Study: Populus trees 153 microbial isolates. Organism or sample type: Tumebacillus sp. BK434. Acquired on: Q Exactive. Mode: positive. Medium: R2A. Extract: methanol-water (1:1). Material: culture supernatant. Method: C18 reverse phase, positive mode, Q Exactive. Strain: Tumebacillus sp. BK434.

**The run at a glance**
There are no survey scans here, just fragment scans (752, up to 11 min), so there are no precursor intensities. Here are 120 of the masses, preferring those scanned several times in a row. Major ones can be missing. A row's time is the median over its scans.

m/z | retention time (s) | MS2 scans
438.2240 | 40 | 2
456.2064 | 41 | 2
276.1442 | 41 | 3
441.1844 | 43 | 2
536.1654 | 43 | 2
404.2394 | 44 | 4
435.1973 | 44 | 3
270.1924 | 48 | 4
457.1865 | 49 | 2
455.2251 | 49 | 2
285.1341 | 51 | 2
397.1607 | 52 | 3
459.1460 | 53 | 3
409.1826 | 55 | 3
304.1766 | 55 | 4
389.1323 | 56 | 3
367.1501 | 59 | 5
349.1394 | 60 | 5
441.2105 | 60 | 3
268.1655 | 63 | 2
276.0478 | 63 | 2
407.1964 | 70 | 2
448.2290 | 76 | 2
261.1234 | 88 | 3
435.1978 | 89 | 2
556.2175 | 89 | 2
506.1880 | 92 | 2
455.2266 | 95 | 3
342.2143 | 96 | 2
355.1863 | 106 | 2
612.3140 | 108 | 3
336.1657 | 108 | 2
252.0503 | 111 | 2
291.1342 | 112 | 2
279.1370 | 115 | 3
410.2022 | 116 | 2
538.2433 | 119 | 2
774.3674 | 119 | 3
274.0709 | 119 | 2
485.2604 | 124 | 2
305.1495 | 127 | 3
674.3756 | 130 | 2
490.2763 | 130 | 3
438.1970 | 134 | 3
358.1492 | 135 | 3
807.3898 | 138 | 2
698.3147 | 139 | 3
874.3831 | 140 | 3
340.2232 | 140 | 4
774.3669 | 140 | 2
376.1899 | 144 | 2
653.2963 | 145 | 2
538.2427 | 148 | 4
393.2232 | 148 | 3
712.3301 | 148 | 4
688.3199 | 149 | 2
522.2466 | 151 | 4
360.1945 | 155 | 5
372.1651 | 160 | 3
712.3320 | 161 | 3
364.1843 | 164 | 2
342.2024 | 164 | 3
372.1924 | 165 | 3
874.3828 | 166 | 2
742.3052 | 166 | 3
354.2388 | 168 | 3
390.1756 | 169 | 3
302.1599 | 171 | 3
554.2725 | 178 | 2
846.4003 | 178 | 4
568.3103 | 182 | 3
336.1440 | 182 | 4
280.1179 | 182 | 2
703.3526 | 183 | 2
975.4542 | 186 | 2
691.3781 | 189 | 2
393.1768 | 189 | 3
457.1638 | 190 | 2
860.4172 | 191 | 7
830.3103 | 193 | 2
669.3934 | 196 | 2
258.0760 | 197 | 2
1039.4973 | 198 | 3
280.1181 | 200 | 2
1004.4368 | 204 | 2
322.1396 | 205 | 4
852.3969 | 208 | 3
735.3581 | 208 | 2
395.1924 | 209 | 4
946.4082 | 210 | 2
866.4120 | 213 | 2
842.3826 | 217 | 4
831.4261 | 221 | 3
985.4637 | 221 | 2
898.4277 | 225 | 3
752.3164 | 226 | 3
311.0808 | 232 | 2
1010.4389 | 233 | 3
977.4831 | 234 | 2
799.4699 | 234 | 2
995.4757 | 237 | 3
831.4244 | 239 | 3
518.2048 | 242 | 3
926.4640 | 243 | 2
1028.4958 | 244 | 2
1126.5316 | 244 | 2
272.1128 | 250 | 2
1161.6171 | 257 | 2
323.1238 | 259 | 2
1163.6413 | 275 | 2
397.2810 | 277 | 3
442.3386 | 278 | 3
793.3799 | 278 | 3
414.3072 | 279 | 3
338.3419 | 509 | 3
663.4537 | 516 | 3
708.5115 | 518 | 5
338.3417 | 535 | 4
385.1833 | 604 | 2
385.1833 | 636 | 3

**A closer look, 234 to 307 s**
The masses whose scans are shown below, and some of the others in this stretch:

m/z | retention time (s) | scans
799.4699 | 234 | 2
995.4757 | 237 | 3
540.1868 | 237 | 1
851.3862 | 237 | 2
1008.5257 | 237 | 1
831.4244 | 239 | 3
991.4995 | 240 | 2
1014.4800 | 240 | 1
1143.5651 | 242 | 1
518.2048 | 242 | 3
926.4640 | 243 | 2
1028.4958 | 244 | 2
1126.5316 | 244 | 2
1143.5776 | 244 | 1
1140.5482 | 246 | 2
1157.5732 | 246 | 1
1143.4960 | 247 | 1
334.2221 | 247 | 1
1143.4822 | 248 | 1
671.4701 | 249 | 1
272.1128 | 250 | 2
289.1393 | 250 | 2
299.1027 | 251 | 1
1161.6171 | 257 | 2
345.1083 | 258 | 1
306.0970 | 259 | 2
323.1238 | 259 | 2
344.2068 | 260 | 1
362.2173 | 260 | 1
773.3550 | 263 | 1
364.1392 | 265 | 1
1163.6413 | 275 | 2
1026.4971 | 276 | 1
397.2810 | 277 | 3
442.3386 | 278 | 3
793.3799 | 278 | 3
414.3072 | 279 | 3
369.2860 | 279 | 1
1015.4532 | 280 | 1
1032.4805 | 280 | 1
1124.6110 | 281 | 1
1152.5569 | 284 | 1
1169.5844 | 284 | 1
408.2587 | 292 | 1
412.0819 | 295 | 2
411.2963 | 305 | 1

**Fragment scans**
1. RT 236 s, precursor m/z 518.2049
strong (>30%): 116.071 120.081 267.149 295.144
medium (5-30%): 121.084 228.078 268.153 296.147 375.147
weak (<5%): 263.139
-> Likely formula C25H32N3O7P ([M+H]+, ion C25H33N3O7P+). Confidence 0.78.
Peak assignments:
- 116.071: C5H10NO2+
- 120.081: C8H10N+
- 228.078: C10H15NO3P+
- 263.139: C14H19N2O3+
- 267.149: C17H19N2O+
- 295.144: C18H19N2O2+
- 375.147: C19H24N2O4P+

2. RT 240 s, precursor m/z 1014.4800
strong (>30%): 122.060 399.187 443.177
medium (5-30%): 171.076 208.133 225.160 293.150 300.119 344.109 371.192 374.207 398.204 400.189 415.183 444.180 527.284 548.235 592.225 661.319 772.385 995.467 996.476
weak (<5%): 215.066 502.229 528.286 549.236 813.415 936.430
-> Low-mass fragments fit 171.076 C7H11N2O3+, 122.060 C7H8NO+.

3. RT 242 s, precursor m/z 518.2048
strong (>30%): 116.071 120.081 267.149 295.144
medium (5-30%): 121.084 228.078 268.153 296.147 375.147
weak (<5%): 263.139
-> Likely formula C25H32N3O7P ([M+H]+, ion C25H33N3O7P+). Confidence 0.78.
Peak assignments:
- 116.071: C5H10NO2+
- 120.081: C8H10N+
- 228.078: C10H15NO3P+
- 267.149: C17H19N2O+
- 295.144: C18H19N2O2+
- 375.147: C19H24N2O4P+

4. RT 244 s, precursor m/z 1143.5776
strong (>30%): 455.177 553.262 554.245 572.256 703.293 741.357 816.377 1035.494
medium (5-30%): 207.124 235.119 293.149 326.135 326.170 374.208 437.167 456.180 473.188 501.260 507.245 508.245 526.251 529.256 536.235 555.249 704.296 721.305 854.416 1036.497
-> No confident match or formula.

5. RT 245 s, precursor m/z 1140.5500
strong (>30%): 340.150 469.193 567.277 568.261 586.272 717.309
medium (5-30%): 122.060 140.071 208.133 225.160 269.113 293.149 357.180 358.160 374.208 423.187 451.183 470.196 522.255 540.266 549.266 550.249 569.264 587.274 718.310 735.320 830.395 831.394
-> Low-mass fragments fit 140.071 C7H10NO2+, 122.060 C7H8NO+.

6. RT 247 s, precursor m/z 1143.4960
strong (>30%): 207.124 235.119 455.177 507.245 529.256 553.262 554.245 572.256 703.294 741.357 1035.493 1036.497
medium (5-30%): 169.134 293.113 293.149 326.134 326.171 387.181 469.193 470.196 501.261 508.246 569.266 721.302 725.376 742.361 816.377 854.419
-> Low-mass fragments fit 169.134 C9H17N2O+.

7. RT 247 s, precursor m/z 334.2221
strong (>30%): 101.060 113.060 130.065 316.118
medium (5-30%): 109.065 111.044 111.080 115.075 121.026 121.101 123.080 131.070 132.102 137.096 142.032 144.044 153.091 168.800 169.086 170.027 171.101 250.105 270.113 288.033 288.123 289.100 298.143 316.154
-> Likely formula C16H31NO6 ([M+H]+, ion C16H32NO6+). A better scan would help confirm this. Confidence 0.85.
Peak assignments:
- 101.060: C5H9O2+
- 109.065: C7H9O+
- 111.044: C6H7O2+
- 111.080: C7H11O+
- 113.060: C6H9O2+
- 115.075: C6H11O2+
- 121.101: C9H13+
- 123.080: C8H11O+
- 130.065: C9H8N+
- 132.102: C6H14NO2+
- 137.096: C9H13O+
- 144.044: C9H6NO+
- 153.091: C9H13O2+
- 169.086: C9H13O3+
- 171.101: C9H15O3+
Structure candidates for C16H31NO6 [M+H]+, most likely first:
- 0.11 CCCCCCCC(O)CC(=O)NC1C(O)OC(C)C(O)C1O (in silico)
- 0.05 CCCCCCCC(O)CC(=O)NC1COC(CO)C(O)C1O (in silico)
- 0.03 CCCCCCCC(O)CC(=O)NC1CC(O)C(CO)OC1O (in silico)
- 0.81 something else

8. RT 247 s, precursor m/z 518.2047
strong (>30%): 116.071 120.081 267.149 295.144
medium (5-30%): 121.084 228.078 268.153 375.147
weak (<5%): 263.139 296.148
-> Likely formula C25H32N3O7P ([M+H]+, ion C25H33N3O7P+). Confidence 0.78.
Peak assignments:
- 116.071: C5H10NO2+
- 120.081: C8H10N+
- 228.078: C10H15NO3P+
- 267.149: C17H19N2O+
- 295.144: C18H19N2O2+
- 375.147: C19H24N2O4P+

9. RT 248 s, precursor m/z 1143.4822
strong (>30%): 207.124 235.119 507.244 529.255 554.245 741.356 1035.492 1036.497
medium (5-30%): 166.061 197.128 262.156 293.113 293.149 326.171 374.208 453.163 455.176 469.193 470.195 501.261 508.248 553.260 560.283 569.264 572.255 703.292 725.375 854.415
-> Unknown.

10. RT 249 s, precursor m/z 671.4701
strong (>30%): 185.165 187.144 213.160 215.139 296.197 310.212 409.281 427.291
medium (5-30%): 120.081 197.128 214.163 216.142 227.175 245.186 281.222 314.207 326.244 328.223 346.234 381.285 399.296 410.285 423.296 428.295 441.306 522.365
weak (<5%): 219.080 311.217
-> Best ion formula, uncertain: C33H63N6O8+. Confidence 0.57.
Peak assignments:
- 120.081: C8H10N+
- 185.165: C10H21N2O+
- 187.144: C9H19N2O2+
- 197.128: C10H17N2O2+
- 213.160: C11H21N2O2+
- 215.139: C10H19N2O3+
- 227.175: C12H23N2O2+
- 245.186: C12H25N2O3+
- 281.222: C16H29N2O2+
- 296.197: C15H26N3O3+
- 310.212: C16H28N3O3+
- 314.207: C15H28N3O4+
- 326.244: C17H32N3O3+
- 328.223: C16H30N3O4+
- 346.234: C16H32N3O5+
- 399.296: C20H39N4O4+
- 427.291: C21H39N4O5+
- 441.306: C22H41N4O5+
- 522.365: C27H48N5O5+

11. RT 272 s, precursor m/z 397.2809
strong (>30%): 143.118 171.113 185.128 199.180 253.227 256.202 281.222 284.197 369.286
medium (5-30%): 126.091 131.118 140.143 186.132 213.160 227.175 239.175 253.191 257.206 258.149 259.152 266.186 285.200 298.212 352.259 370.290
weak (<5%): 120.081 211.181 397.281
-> Likely formula C20H36N4O4 ([M+H]+, ion C20H37N4O4+). Confidence 1.00.
Peak assignments:
- 120.081: C8H10N+
- 126.091: C7H12NO+
- 131.118: C6H15N2O+
- 140.143: C9H18N+
- 143.118: C7H15N2O+
- 171.113: C8H15N2O2+
- 185.128: C9H17N2O2+
- 199.180: C11H23N2O+
- 211.181: C12H23N2O+
- 213.160: C11H21N2O2+
- 227.175: C12H23N2O2+
- 239.175: C13H23N2O2+
- 253.191: C14H25N2O2+
- 253.227: C15H29N2O+
- 256.202: C13H26N3O2+
- 266.186: C14H24N3O2+
- 281.222: C16H29N2O2+
- 284.197: C14H26N3O3+
- 298.212: C15H28N3O3+ (loss of C5H9NO)
- 352.259: C19H34N3O3+ (loss of CH3NO)
- 369.286: C19H37N4O3+ (loss of CO)
- 397.281: C20H37N4O4+ precursor

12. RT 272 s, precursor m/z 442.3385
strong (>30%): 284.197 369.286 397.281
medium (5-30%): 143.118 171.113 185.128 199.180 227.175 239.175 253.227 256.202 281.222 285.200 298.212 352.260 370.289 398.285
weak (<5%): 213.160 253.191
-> Precursor loses C2H7N to 397.281. Low-mass fragments fit 171.113 C8H15N2O2+, 143.118 C7H15N2O+. Tentative formulas, best first: C22H44N5O4+ 0.26.

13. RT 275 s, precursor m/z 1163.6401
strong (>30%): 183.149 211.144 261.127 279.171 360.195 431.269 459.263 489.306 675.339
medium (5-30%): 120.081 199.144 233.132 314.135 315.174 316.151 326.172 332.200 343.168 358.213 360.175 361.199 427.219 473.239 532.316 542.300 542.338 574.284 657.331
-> Low-mass fragments fit 120.081 C8H10N+.

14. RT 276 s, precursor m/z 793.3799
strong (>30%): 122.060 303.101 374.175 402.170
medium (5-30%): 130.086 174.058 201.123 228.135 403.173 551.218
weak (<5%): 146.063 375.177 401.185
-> Low-mass fragments fit 130.086 C6H12NO2+, 122.060 C7H8NO+.

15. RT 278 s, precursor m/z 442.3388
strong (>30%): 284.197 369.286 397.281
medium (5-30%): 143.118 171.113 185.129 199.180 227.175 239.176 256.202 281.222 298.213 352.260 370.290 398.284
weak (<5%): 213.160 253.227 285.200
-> Precursor loses C2H7N to 397.281. Low-mass fragments fit 171.113 C8H15N2O2+, 143.118 C7H15N2O+. Tentative formulas, best first: C22H44N5O4+ 0.34.

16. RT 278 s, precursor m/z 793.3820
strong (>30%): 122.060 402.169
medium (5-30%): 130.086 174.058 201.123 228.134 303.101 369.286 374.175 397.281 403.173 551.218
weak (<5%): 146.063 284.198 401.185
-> Low-mass fragments fit 130.086 C6H12NO2+, 122.060 C7H8NO+.

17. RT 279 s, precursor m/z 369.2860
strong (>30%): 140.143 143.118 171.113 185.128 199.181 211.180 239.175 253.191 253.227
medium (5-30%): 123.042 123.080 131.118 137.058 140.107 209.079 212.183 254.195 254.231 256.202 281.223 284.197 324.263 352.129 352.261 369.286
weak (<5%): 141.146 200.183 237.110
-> Best ion formula, uncertain: C19H37N4O3+. Confidence 0.82.
Peak assignments:
- 123.080: C8H11O+
- 131.118: C6H15N2O+
- 140.107: C8H14NO+
- 140.143: C9H18N+
- 143.118: C7H15N2O+
- 171.113: C8H15N2O2+
- 185.128: C9H17N2O2+
- 199.181: C11H23N2O+
- 211.180: C12H23N2O+
- 239.175: C13H23N2O2+
- 253.191: C14H25N2O2+
- 253.227: C15H29N2O+
- 256.202: C13H26N3O2+
- 281.223: C16H29N2O2+ (loss of C3H8N2O)
- 284.197: C14H26N3O3+ (loss of C5H11N)
- 352.261: C19H34N3O3+ (loss of NH3)
- 369.286: C19H37N4O3+ precursor

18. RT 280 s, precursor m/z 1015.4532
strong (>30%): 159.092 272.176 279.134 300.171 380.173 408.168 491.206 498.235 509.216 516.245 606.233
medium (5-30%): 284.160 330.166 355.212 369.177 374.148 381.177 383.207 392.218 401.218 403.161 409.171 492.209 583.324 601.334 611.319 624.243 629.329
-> Low-mass fragments fit 159.092 C10H11N2+.

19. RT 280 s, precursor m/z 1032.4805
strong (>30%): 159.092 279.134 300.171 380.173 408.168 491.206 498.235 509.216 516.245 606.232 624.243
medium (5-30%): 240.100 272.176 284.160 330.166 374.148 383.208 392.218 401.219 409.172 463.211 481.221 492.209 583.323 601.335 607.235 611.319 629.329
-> Low-mass fragments fit 159.092 C10H11N2+.

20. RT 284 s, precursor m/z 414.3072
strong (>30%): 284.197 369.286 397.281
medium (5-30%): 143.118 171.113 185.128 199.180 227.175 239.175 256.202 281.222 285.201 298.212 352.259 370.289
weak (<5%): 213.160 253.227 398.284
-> Elutes with scan 11, and the two masses fit one molecule, C20H36N4O4, as [M+H]+ there and [M+NH4]+ here. The ion is then C20H40N5O4+.
Peak assignments:
- 143.118: C7H15N2O+
- 171.113: C8H15N2O2+
- 185.128: C9H17N2O2+
- 199.180: C11H23N2O+
- 213.160: C11H21N2O2+
- 227.175: C12H23N2O2+
- 239.175: C13H23N2O2+
- 253.227: C15H29N2O+
- 256.202: C13H26N3O2+
- 281.222: C16H29N2O2+
- 284.197: C14H26N3O3+
- 298.212: C15H28N3O3+
- 352.259: C19H34N3O3+ (loss of CH6N2O)
- 369.286: C19H37N4O3+ (loss of CH3NO)
- 397.281: C20H37N4O4+ (loss of NH3)

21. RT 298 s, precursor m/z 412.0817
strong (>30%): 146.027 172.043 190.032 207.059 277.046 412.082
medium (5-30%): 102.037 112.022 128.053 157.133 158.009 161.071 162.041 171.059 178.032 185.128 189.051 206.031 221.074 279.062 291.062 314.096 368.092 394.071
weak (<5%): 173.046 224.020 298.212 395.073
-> Likely formula C17H21N3O3S3 ([M+H]+, ion C17H22N3O3S3+). Confidence 0.94.
Peak assignments:
- 102.037: C4H8NS+
- 112.022: C5H6NS+
- 128.053: C6H10NS+
- 146.027: C5H8NO2S+
- 157.133: C8H17N2O+
- 158.009: C6H8NS2+
- 161.071: C9H9N2O+
- 162.041: C6H12NS2+
- 171.059: C7H11N2OS+
- 172.043: C7H10NO2S+
- 178.032: C9H8NOS+
- 185.128: C9H17N2O2+
- 189.051: C7H13N2S2+
- 190.032: C10H8NOS+
- 206.031: C7H12NO2S2+
- 207.059: C10H11N2OS+
- 221.074: C11H13N2OS+
- 224.020: C10H10NOS2+
- 277.046: C13H13N2OS2+
- 279.062: C13H15N2OS2+
- 291.062: C14H15N2OS2+
- 314.096: C16H16N3O2S+
- 368.092: C16H22N3OS3+ (loss of CO2)
- 394.071: C17H20N3O2S3+ (loss of H2O)
- 412.082: C17H22N3O3S3+ precursor
Structure candidates for C17H21N3O3S3 [M+H]+, most likely first:
- 0.05 CN1C(C(=O)O)CSC1C1CSC(C2CSC(c3ccccc3O)=N2)N1 (in silico)
- 0.05 CC1(C(=O)O)CSC(C2CSC(C3CSC(c4ccccc4O)=N3)N2)N1 (in silico)
- 0.90 something else

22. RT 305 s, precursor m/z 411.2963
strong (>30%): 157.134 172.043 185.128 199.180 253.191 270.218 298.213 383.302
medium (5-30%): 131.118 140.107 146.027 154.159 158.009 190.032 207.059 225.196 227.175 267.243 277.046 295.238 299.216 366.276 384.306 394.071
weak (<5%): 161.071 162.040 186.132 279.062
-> Likely formula C21H38N4O4 ([M+H]+, ion C21H39N4O4+). Confidence 0.97.
Peak assignments:
- 131.118: C6H15N2O+
- 140.107: C8H14NO+
- 154.159: C10H20N+
- 157.134: C8H17N2O+
- 161.071: C9H9N2O+
- 185.128: C9H17N2O2+
- 199.180: C11H23N2O+
- 225.196: C13H25N2O+
- 227.175: C12H23N2O2+
- 253.191: C14H25N2O2+
- 267.243: C16H31N2O+
- 270.218: C14H28N3O2+
- 295.238: C17H31N2O2+
- 298.213: C15H28N3O3+
- 366.276: C20H36N3O3+ (loss of CH3NO)
- 383.302: C20H39N4O3+ (loss of CO)

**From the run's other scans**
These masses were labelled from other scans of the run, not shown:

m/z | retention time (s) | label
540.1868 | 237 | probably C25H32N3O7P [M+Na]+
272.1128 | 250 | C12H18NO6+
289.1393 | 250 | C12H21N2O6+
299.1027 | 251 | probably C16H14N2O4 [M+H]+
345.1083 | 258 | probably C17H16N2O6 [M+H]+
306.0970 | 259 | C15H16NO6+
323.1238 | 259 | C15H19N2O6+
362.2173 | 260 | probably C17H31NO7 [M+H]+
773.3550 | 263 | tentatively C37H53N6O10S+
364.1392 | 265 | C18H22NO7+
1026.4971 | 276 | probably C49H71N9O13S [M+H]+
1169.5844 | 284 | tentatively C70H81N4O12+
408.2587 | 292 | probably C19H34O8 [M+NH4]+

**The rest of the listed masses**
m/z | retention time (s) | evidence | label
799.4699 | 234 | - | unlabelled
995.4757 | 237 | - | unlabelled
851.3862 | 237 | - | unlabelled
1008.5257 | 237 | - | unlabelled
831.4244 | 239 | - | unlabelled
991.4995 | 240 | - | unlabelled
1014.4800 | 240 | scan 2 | unlabelled
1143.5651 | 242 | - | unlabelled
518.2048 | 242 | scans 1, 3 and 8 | probably C25H32N3O7P [M+H]+
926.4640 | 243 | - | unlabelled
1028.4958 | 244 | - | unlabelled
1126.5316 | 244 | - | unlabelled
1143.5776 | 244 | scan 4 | unlabelled
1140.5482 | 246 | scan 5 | unlabelled
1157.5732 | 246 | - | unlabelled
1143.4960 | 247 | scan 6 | unlabelled
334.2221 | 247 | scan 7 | probably C16H31NO6 [M+H]+
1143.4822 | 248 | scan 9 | unlabelled
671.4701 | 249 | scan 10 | tentatively C33H63N6O8+
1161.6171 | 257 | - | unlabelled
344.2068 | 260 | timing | probably [M+H-H2O]+ of the molecule that gives 362.2173 (C17H31NO7)
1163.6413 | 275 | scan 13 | unlabelled
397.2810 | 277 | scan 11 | probably C20H36N4O4 [M+H]+
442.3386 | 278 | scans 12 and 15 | unlabelled
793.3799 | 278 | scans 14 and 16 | unlabelled
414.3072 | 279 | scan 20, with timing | probably [M+NH4]+ of the molecule that gives 397.2810 (C20H36N4O4)
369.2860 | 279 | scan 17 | tentatively C19H37N4O3+
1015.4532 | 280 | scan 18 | unlabelled
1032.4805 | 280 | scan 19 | unlabelled
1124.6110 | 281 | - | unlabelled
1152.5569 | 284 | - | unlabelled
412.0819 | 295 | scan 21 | probably C17H21N3O3S3 [M+H]+
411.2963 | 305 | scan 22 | probably C21H38N4O4 [M+H]+

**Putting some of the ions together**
- At 260 s, 2 masses probably come from one molecule, C17H31NO7: 362.2173 [M+H]+ and 344.2068 [M+H-H2O]+.
- At 277 s, 2 masses probably come from one molecule, C20H36N4O4: 397.2810 [M+H]+ and 414.3072 [M+NH4]+.